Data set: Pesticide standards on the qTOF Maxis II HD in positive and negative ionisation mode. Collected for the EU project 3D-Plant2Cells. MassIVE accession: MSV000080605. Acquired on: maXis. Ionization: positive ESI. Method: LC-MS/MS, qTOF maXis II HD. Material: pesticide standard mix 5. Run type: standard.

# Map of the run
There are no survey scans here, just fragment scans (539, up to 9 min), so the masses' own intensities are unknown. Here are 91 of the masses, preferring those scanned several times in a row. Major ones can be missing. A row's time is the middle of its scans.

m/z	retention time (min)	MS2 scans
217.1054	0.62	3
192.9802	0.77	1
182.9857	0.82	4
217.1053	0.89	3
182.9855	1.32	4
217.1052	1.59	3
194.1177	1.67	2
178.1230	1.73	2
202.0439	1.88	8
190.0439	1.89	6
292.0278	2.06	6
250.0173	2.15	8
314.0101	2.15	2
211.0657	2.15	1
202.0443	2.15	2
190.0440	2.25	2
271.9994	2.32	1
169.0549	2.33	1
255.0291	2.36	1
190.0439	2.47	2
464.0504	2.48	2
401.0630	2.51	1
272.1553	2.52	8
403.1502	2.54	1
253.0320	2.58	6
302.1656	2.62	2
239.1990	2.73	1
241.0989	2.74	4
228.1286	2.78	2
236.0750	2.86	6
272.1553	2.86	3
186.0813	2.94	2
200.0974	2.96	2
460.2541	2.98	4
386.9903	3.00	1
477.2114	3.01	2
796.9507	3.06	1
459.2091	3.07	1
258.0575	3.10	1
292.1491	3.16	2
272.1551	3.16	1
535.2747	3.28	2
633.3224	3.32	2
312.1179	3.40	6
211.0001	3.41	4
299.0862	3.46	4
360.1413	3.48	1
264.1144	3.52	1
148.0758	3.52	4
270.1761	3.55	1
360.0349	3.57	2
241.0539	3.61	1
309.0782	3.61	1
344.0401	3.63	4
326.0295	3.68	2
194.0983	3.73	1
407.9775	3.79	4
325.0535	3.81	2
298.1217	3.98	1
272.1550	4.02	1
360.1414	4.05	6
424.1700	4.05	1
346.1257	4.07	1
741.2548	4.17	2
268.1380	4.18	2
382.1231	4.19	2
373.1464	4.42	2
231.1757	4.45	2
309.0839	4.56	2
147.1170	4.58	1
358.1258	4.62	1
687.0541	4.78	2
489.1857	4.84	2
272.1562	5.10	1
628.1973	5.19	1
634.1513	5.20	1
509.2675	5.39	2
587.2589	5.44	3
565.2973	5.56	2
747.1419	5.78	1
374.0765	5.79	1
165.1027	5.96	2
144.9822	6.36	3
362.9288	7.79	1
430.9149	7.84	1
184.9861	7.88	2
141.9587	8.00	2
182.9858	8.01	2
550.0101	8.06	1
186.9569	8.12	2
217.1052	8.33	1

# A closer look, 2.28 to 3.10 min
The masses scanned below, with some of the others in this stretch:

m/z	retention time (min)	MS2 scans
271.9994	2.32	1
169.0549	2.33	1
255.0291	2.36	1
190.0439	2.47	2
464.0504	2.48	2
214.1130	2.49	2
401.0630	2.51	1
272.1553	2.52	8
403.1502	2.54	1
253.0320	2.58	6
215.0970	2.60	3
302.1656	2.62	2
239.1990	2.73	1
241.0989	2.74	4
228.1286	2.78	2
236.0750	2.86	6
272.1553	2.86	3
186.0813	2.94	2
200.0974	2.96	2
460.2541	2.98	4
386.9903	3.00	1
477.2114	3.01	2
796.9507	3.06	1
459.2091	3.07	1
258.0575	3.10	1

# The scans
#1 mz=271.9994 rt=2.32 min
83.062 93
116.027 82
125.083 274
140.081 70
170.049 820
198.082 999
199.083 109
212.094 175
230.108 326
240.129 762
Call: Best ion formula, uncertain: C6H8ClN5NaO2S+. Some main peaks are unassigned, so the spectrum may be mixed.

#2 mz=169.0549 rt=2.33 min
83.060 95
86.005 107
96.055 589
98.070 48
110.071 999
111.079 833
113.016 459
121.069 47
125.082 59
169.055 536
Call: Likely formula C6H8N4S ([M+H]+, ion C6H9N4S+). Confidence 0.91.
Peak assignments: 83.060 = C4H7N2+ (loss of C2H2N2S); 96.055 = C4H6N3+ (loss of C2H3NS); 110.071 = C5H8N3+ (loss of CHNS); 113.016 = C4H5N2S+ (loss of C2H4N2); 125.082 = C5H9N4+ (loss of CS); 169.055 = C6H9N4S+ precursor

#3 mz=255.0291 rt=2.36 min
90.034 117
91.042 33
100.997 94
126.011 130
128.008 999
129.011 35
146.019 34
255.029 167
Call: Best ion formula, uncertain: C10H10ClN4S+. What was isolated is the M+2 isotope of that ion.

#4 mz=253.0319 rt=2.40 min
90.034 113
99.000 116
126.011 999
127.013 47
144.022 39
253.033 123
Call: [M+H]+ of thiacloprid (C10H9ClN4S); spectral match. N#CN=C1SCCN1Cc1ccc(Cl)nc1.
Peak assignments: 90.034 = C6H4N+; 99.000 = C5H4Cl+; 126.011 = C6H5ClN+; 253.033 = C10H10ClN4S+ precursor

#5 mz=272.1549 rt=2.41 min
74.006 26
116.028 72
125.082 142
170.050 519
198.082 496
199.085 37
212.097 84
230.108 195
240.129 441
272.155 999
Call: Level 2: Methoprotryne | C11H21N5OS | [M+H]+ | COCCCNc1nc(NC(C)C)nc(SC)n1.
Peak assignments: 74.006 = C2H4NS+; 116.028 = C3H6N3S+; 125.082 = C5H9N4+; 170.050 = C5H8N5S+; 198.082 = C7H12N5S+ (loss of C4H10O); 212.097 = C8H14N5S+ (loss of C3H8O); 230.108 = C8H16N5OS+ (loss of C3H6); 240.129 = C10H18N5S+ (loss of CH4O); 272.155 = C11H22N5OS+ precursor

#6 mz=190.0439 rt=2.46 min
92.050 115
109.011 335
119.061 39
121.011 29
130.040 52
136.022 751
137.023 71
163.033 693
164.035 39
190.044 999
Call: Level 2: Tricyclazole | C9H7N3S | [M+H]+ | n1ncn2c1sc1cccc(C)c12.
Peak assignments: 92.050 = C6H6N+ (loss of C3H2N2S); 109.011 = C6H5S+ (loss of C3H3N3); 119.061 = C7H7N2+ (loss of C2HNS); 121.011 = C7H5S+ (loss of C2H3N3); 130.040 = C7H4N3+ (loss of C2H4S); 136.022 = C7H6NS+ (loss of C2H2N2); 163.033 = C8H7N2S+ (loss of HCN); 190.044 = C9H8N3S+ precursor

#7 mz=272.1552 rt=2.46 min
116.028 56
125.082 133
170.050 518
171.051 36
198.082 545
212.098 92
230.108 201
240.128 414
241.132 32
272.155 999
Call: [M+H]+ of Methoprotryne (C11H21N5OS); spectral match. COCCCNc1nc(NC(C)C)nc(SC)n1.
Peak assignments: 116.028 = C3H6N3S+; 125.082 = C5H9N4+; 170.050 = C5H8N5S+; 198.082 = C7H12N5S+ (loss of C4H10O); 212.098 = C8H14N5S+ (loss of C3H8O); 230.108 = C8H16N5OS+ (loss of C3H6); 240.128 = C10H18N5S+ (loss of CH4O); 272.155 = C11H22N5OS+ precursor

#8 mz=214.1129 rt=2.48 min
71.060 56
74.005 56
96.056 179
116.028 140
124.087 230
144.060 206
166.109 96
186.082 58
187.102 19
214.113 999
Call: [M+H]+ of Simetryn (C8H15N5S); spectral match. CCNc1nc(NCC)nc(SC)n1.
Peak assignments: 71.060 = C3H7N2+; 74.005 = C2H4NS+; 96.056 = C4H6N3+; 116.028 = C3H6N3S+ (loss of C5H10N2); 124.087 = C6H10N3+ (loss of C2H6N2S); 144.060 = C5H10N3S+ (loss of C3H6N2); 166.109 = C7H12N5+ (loss of CH4S); 186.082 = C6H12N5S+ (loss of C2H4); 187.102 = C7H15N4S+ (loss of HCN); 214.113 = C8H16N5S+ precursor

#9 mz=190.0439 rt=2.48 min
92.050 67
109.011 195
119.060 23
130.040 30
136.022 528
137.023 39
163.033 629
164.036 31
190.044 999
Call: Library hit: Tricyclazole; C9H7N3S; [M+H]+; Cc1cccc2sc3nncn3c12.
Peak assignments: 92.050 = C6H6N+ (loss of C3H2N2S); 109.011 = C6H5S+ (loss of C3H3N3); 119.060 = C7H7N2+ (loss of C2HNS); 130.040 = C7H4N3+ (loss of C2H4S); 136.022 = C7H6NS+ (loss of C2H2N2); 163.033 = C8H7N2S+ (loss of HCN); 190.044 = C9H8N3S+ precursor

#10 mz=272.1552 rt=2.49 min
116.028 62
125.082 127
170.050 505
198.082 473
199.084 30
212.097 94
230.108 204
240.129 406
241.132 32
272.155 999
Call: Neutral formula C11H21N5OS ([M+H]+); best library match Methoprotryne, SMILES COCCCNc1nc(NC(C)C)nc(SC)n1.
Peak assignments: 116.028 = C3H6N3S+; 125.082 = C5H9N4+; 170.050 = C5H8N5S+; 198.082 = C7H12N5S+ (loss of C4H10O); 212.097 = C8H14N5S+ (loss of C3H8O); 230.108 = C8H16N5OS+ (loss of C3H6); 240.129 = C10H18N5S+ (loss of CH4O); 272.155 = C11H22N5OS+ precursor

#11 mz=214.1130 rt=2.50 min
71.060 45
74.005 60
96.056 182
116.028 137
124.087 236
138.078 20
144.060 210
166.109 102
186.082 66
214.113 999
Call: Level 2: Simetryn | C8H15N5S | [M+H]+ | CCNc1nc(NCC)nc(SC)n1.
Peak assignments: 71.060 = C3H7N2+; 74.005 = C2H4NS+; 96.056 = C4H6N3+; 116.028 = C3H6N3S+ (loss of C5H10N2); 124.087 = C6H10N3+ (loss of C2H6N2S); 138.078 = C5H8N5+ (loss of C3H8S); 144.060 = C5H10N3S+ (loss of C3H6N2); 166.109 = C7H12N5+ (loss of CH4S); 186.082 = C6H12N5S+ (loss of C2H4); 214.113 = C8H16N5S+ precursor

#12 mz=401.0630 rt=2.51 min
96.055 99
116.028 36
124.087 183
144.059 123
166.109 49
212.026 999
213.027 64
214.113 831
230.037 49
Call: Elutes with scan 6, and together they fit one molecule, C9H7N3S, as [M+H]+ there and [2M+Na]+ here. That would make the ion C18H14N6NaS2+.

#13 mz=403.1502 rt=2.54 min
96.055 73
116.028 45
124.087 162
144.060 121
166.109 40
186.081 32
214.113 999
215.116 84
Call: Best ion formula, uncertain: C17H23N8S2+. Confidence 0.76.
Chance of each structure for C17H22N8S2 [M+H]+: CC(C)CNc1nnc(SC(C)c2nc(N)nc(Nc3ccccc3)n2)s1: 10%; something else: 90%
Peak assignments: 96.055 = C4H6N3+; 116.028 = C3H6N3S+; 124.087 = C6H10N3+; 144.060 = C5H10N3S+; 166.109 = C7H12N5+; 214.113 = C8H16N5S+

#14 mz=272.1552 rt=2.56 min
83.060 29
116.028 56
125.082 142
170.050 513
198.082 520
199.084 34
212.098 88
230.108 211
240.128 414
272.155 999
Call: Putatively Methoprotryne (C11H21N5OS, [M+H]+): COCCCNc1nc(NC(C)C)nc(SC)n1.
Peak assignments: 83.060 = C4H7N2+; 116.028 = C3H6N3S+; 125.082 = C5H9N4+; 170.050 = C5H8N5S+; 198.082 = C7H12N5S+ (loss of C4H10O); 212.098 = C8H14N5S+ (loss of C3H8O); 230.108 = C8H16N5OS+ (loss of C3H6); 240.128 = C10H18N5S+ (loss of CH4O); 272.155 = C11H22N5OS+ precursor

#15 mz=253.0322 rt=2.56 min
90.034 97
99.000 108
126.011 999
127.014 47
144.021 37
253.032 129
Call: C10H9ClN4S, seen as [M+H]+. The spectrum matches thiacloprid, N#CN=C1SCCN1Cc1ccc(Cl)nc1 (MSI level 2).
Peak assignments: 90.034 = C6H4N+; 99.000 = C5H4Cl+; 126.011 = C6H5ClN+; 253.032 = C10H10ClN4S+ precursor

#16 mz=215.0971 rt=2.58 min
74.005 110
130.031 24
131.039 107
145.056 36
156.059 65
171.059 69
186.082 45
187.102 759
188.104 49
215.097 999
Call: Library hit: Metribuzin; C8H14N4OS; [M+H]+; CSc1nnc(C(C)(C)C)c(=O)n1N.
Peak assignments: 74.005 = C2H4NS+; 156.059 = C6H10N3S+ (loss of C2H5NO); 171.059 = C7H11N2OS+ (loss of CH4N2); 187.102 = C7H15N4S+ (loss of CO); 215.097 = C8H15N4OS+ precursor

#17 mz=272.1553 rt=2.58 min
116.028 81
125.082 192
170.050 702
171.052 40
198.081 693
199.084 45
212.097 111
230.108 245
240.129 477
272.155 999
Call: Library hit: Methoprotryne; C11H21N5OS; [M+H]+; COCCCNc1nc(NC(C)C)nc(SC)n1.
Peak assignments: 116.028 = C3H6N3S+; 125.082 = C5H9N4+; 170.050 = C5H8N5S+; 198.081 = C7H12N5S+ (loss of C4H10O); 212.097 = C8H14N5S+ (loss of C3H8O); 230.108 = C8H16N5OS+ (loss of C3H6); 240.129 = C10H18N5S+ (loss of CH4O); 272.155 = C11H22N5OS+ precursor

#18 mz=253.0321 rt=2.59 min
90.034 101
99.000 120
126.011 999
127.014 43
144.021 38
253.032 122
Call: Putatively thiacloprid (C10H9ClN4S, [M+H]+): N#CN=C1SCCN1Cc1ccc(Cl)nc1.
Peak assignments: 90.034 = C6H4N+; 99.000 = C5H4Cl+; 126.011 = C6H5ClN+; 253.032 = C10H10ClN4S+ precursor

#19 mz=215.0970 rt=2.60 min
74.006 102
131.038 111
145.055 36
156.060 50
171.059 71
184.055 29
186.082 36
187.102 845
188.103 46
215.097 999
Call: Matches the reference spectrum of Metribuzin. Formula C8H14N4OS, ion [M+H]+, structure CSc1nnc(C(C)(C)C)c(=O)n1N.
Peak assignments: 74.006 = C2H4NS+; 145.055 = C4H9N4S+ (loss of C4H6O); 156.060 = C6H10N3S+ (loss of C2H5NO); 171.059 = C7H11N2OS+ (loss of CH4N2); 184.055 = C7H10N3OS+ (loss of CH5N); 187.102 = C7H15N4S+ (loss of CO); 215.097 = C8H15N4OS+ precursor

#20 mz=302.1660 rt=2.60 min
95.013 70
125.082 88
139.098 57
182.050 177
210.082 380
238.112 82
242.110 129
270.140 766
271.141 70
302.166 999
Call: [M+H]+ of C12H23N5O2S; best candidate, uncertain: COCCCNc1nc(NCCCOC)nc(SC)n1. Confidence 0.56. Likely class: Triazines.
Chance of each structure for C12H23N5O2S [M+H]+: COCCCNc1nc(NCCCOC)nc(SC)n1: 56%; CCC(Nc1nc(NC(CC)OC)nc(SC)n1)OC: 9%; something else: 35%
Peak assignments: 95.013 = C5H3O2+; 125.082 = C5H9N4+; 139.098 = C6H11N4+; 210.082 = C10H14N2OS+•; 238.112 = C10H16N5S+; 270.140 = C11H20N5OS+ (loss of CH4O); 302.166 = C12H24N5O2S+ precursor

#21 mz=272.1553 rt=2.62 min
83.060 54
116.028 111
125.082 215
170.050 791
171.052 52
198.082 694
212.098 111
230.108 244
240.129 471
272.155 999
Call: Methoprotryne, C11H21N5OS, [M+H]+, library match (level 2). SMILES COCCCNc1nc(NC(C)C)nc(SC)n1.
Peak assignments: 83.060 = C4H7N2+; 116.028 = C3H6N3S+; 125.082 = C5H9N4+; 170.050 = C5H8N5S+; 198.082 = C7H12N5S+ (loss of C4H10O); 212.098 = C8H14N5S+ (loss of C3H8O); 230.108 = C8H16N5OS+ (loss of C3H6); 240.129 = C10H18N5S+ (loss of CH4O); 272.155 = C11H22N5OS+ precursor

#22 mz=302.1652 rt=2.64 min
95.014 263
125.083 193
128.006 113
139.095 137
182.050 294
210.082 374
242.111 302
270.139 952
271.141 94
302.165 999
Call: Losses from the precursor: CH4O to 270.139. Fragments with one fitting formula: 125.083 C5H9N4+. Formula: undetermined. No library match.

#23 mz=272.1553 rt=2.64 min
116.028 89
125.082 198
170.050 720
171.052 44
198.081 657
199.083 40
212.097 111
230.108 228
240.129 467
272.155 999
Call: [M+H]+, C11H21N5OS, n1c(NCCCOC)nc(NC(C)C)nc1SC, Methoprotryne [level 2].
Peak assignments: 116.028 = C3H6N3S+; 125.082 = C5H9N4+; 170.050 = C5H8N5S+; 198.081 = C7H12N5S+ (loss of C4H10O); 212.097 = C8H14N5S+ (loss of C3H8O); 230.108 = C8H16N5OS+ (loss of C3H6); 240.129 = C10H18N5S+ (loss of CH4O); 272.155 = C11H22N5OS+ precursor

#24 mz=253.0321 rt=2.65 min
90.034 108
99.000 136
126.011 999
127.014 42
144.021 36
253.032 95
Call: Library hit: thiacloprid; C10H9ClN4S; [M+H]+; N#CN=C1SCCN1Cc1ccc(Cl)nc1.
Peak assignments: 90.034 = C6H4N+; 99.000 = C5H4Cl+; 126.011 = C6H5ClN+; 253.032 = C10H10ClN4S+ precursor

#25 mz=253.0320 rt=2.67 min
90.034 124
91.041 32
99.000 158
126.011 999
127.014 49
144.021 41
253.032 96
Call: thiacloprid, C10H9ClN4S, [M+H]+, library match (level 2). SMILES N#CN=C1SCCN1Cc1ccc(Cl)nc1.
Peak assignments: 90.034 = C6H4N+; 99.000 = C5H4Cl+; 126.011 = C6H5ClN+; 253.032 = C10H10ClN4S+ precursor

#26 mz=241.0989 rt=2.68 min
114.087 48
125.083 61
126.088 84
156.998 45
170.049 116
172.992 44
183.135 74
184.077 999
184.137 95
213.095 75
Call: Ion formula C9H18N2NaO2S+; adduct and structure open. This scan alone may not settle the call. Confidence 0.98.
Peak assignments: 184.077 = C7H15NNaOS+ (loss of C2H3NO)

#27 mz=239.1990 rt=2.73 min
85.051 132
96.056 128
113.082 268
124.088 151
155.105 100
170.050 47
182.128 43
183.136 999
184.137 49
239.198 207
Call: Likely formula C11H22N6 ([M+H]+, ion C11H23N6+). Confidence 0.79.
Peak assignments: 96.056 = C4H6N3+; 113.082 = C4H9N4+; 124.088 = C6H10N3+; 183.136 = C7H15N6+ (loss of C4H8); 239.198 = C11H23N6+ precursor

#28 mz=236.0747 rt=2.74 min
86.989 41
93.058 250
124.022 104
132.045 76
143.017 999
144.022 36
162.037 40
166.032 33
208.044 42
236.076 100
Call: [M+H]+ of carboxin (C12H13NO2S); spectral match. CC1=C(C(=O)Nc2ccccc2)SCCO1.
Peak assignments: 86.989 = C3H3OS+; 93.058 = C6H7N+•; 124.022 = C6H6NS+; 132.045 = C8H6NO+; 143.017 = C6H7O2S+ (loss of C6H7N); 162.037 = C9H8NS+ (loss of C3H6O2); 166.032 = C8H8NOS+ (loss of C4H6O); 208.044 = C10H10NO2S+ (loss of C2H4); 236.076 = C12H14NO2S+ precursor

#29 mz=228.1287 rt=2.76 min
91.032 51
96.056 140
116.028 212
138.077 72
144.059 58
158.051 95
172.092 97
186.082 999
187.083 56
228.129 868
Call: [M+H]+, C9H17N5S, CCNc1nc(NC(C)C)nc(SC)n1, Ametryn [level 2].
Peak assignments: 91.032 = C2H7N2S+; 96.056 = C4H6N3+; 116.028 = C3H6N3S+; 138.077 = C5H8N5+ (loss of C4H10S); 144.059 = C5H10N3S+ (loss of C4H8N2); 186.082 = C6H12N5S+ (loss of C3H6); 228.129 = C9H18N5S+ precursor

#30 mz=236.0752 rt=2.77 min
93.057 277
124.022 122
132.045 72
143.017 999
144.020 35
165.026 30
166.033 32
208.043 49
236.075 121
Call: [M+H]+, C12H13NO2S, c1(NC(=O)C2=C(C)OCCS2)ccccc1, carboxin [level 2].
Peak assignments: 93.057 = C6H7N+•; 124.022 = C6H6NS+; 132.045 = C8H6NO+; 143.017 = C6H7O2S+ (loss of C6H7N); 166.033 = C8H8NOS+ (loss of C4H6O); 208.043 = C10H10NO2S+ (loss of C2H4); 236.075 = C12H14NO2S+ precursor

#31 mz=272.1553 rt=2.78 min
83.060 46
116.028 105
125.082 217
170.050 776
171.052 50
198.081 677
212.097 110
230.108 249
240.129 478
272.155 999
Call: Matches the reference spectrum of Methoprotryne. Formula C11H21N5OS, ion [M+H]+, structure COCCCNc1nc(NC(C)C)nc(SC)n1.
Peak assignments: 83.060 = C4H7N2+; 116.028 = C3H6N3S+; 125.082 = C5H9N4+; 170.050 = C5H8N5S+; 198.081 = C7H12N5S+ (loss of C4H10O); 212.097 = C8H14N5S+ (loss of C3H8O); 230.108 = C8H16N5OS+ (loss of C3H6); 240.129 = C10H18N5S+ (loss of CH4O); 272.155 = C11H22N5OS+ precursor

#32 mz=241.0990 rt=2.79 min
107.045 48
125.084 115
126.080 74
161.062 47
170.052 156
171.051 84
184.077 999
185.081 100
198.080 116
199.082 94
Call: Best ion formula, uncertain: C9H18N2NaO2S+. Confidence 0.66.
Peak assignments: 184.077 = C7H15NNaOS+ (loss of C2H3NO)

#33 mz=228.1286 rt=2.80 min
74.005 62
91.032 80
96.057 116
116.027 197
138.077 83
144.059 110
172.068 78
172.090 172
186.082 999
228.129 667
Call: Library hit: Ametryn; C9H17N5S; [M+H]+; CCNc1nc(NC(C)C)nc(SC)n1.
Peak assignments: 74.005 = C2H4NS+; 91.032 = C2H7N2S+; 96.057 = C4H6N3+; 116.027 = C3H6N3S+; 144.059 = C5H10N3S+ (loss of C4H8N2); 186.082 = C6H12N5S+ (loss of C3H6); 228.129 = C9H18N5S+ precursor

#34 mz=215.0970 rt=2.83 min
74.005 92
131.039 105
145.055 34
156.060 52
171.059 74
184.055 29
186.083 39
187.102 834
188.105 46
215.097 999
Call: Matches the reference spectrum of Metribuzin. Formula C8H14N4OS, ion [M+H]+, structure CSc1nnc(C(C)(C)C)c(=O)n1N.
Peak assignments: 74.005 = C2H4NS+; 145.055 = C4H9N4S+ (loss of C4H6O); 156.060 = C6H10N3S+ (loss of C2H5NO); 171.059 = C7H11N2OS+ (loss of CH4N2); 184.055 = C7H10N3OS+ (loss of CH5N); 187.102 = C7H15N4S+ (loss of CO); 215.097 = C8H15N4OS+ precursor

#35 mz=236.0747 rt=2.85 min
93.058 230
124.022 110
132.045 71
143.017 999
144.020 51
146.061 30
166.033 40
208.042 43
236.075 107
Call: C12H13NO2S, seen as [M+H]+. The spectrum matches carboxin, C1(C(=O)Nc2ccccc2)=C(C)OCCS1 (MSI level 2).
Peak assignments: 93.058 = C6H7N+•; 124.022 = C6H6NS+; 132.045 = C8H6NO+; 143.017 = C6H7O2S+ (loss of C6H7N); 146.061 = C9H8NO+ (loss of C3H6OS); 166.033 = C8H8NOS+ (loss of C4H6O); 236.075 = C12H14NO2S+ precursor

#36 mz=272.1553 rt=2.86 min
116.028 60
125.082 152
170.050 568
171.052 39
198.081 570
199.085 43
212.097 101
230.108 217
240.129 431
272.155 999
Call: [M+H]+ of Methoprotryne (C11H21N5OS); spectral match. N(c1nc(NCCCOC)nc(SC)n1)C(C)C.
Peak assignments: 116.028 = C3H6N3S+; 125.082 = C5H9N4+; 170.050 = C5H8N5S+; 198.081 = C7H12N5S+ (loss of C4H10O); 212.097 = C8H14N5S+ (loss of C3H8O); 230.108 = C8H16N5OS+ (loss of C3H6); 240.129 = C10H18N5S+ (loss of CH4O); 272.155 = C11H22N5OS+ precursor

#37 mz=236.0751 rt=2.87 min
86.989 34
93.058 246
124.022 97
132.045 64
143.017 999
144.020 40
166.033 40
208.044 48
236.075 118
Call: [M+H]+, C12H13NO2S, CC1=C(C(=O)Nc2ccccc2)SCCO1, carboxin [level 2].
Peak assignments: 86.989 = C3H3OS+; 93.058 = C6H7N+•; 124.022 = C6H6NS+; 132.045 = C8H6NO+; 143.017 = C6H7O2S+ (loss of C6H7N); 166.033 = C8H8NOS+ (loss of C4H6O); 208.044 = C10H10NO2S+ (loss of C2H4); 236.075 = C12H14NO2S+ precursor

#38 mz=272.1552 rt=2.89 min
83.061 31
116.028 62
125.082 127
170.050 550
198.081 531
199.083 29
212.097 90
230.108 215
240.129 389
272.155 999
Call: Methoprotryne, C11H21N5OS, [M+H]+, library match (level 2). SMILES COCCCNc1nc(NC(C)C)nc(SC)n1.
Peak assignments: 83.061 = C4H7N2+; 116.028 = C3H6N3S+; 125.082 = C5H9N4+; 170.050 = C5H8N5S+; 198.081 = C7H12N5S+ (loss of C4H10O); 212.097 = C8H14N5S+ (loss of C3H8O); 230.108 = C8H16N5OS+ (loss of C3H6); 240.129 = C10H18N5S+ (loss of CH4O); 272.155 = C11H22N5OS+ precursor

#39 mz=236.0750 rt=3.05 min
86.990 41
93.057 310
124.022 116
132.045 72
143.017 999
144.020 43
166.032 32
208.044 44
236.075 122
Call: [M+H]+ of carboxin (C12H13NO2S); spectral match. CC1=C(C(=O)Nc2ccccc2)SCCO1.
Peak assignments: 86.990 = C3H3OS+; 93.057 = C6H7N+•; 124.022 = C6H6NS+; 132.045 = C8H6NO+; 143.017 = C6H7O2S+ (loss of C6H7N); 166.032 = C8H8NOS+ (loss of C4H6O); 208.044 = C10H10NO2S+ (loss of C2H4); 236.075 = C12H14NO2S+ precursor

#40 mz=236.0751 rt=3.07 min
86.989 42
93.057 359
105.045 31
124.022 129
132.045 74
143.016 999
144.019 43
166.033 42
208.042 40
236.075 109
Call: Putatively carboxin (C12H13NO2S, [M+H]+): CC1=C(C(=O)Nc2ccccc2)SCCO1.
Peak assignments: 86.989 = C3H3OS+; 93.057 = C6H7N+•; 124.022 = C6H6NS+; 132.045 = C8H6NO+; 143.016 = C6H7O2S+ (loss of C6H7N); 166.033 = C8H8NOS+ (loss of C4H6O); 208.042 = C10H10NO2S+ (loss of C2H4); 236.075 = C12H14NO2S+ precursor

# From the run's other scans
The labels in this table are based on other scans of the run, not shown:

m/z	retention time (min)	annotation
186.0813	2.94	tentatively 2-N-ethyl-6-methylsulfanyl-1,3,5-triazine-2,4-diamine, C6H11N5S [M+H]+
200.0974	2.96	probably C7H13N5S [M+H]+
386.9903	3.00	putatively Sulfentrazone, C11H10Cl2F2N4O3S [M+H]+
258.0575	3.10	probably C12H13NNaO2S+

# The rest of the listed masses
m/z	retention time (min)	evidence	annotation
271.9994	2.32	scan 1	tentatively C6H8ClN5NaO2S+ (the spectrum may be mixed)
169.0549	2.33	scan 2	probably C6H8N4S [M+H]+
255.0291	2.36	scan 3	perhaps an isotope peak of C10H10ClN4S+
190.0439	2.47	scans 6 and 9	putatively Tricyclazole, C9H7N3S [M+H]+
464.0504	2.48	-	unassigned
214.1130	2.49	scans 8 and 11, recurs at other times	putatively Simetryn, C8H15N5S [M+H]+ (perhaps background, or a peak's tail)
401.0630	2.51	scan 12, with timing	probably [2M+Na]+ of the molecule that gives 190.0439 (putatively Tricyclazole)
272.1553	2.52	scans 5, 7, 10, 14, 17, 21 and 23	putatively Methoprotryne, C11H21N5OS [M+H]+
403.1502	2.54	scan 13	tentatively C17H23N8S2+
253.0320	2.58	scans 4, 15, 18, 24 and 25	putatively thiacloprid, C10H9ClN4S [M+H]+
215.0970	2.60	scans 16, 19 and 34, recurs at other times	putatively Metribuzin, C8H14N4OS [M+H]+ (perhaps background, or a peak's tail)
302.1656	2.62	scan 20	tentatively COCCCNc1nc(NCCCOC)nc(SC)n1, C12H23N5O2S [M+H]+
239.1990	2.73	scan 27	probably C11H22N6 [M+H]+
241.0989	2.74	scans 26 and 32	probably C9H18N2NaO2S+
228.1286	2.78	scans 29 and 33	putatively Ametryn, C9H17N5S [M+H]+
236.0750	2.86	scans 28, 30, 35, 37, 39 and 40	putatively carboxin, C12H13NO2S [M+H]+
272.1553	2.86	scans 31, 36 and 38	putatively Methoprotryne, C11H21N5OS [M+H]+
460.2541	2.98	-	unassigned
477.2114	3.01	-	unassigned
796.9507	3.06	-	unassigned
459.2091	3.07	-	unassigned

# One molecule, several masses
- At 2.47 min, 2 masses probably come from one molecule, putatively Tricyclazole (C9H7N3S): 190.0439 [M+H]+ and 401.0630 [2M+Na]+.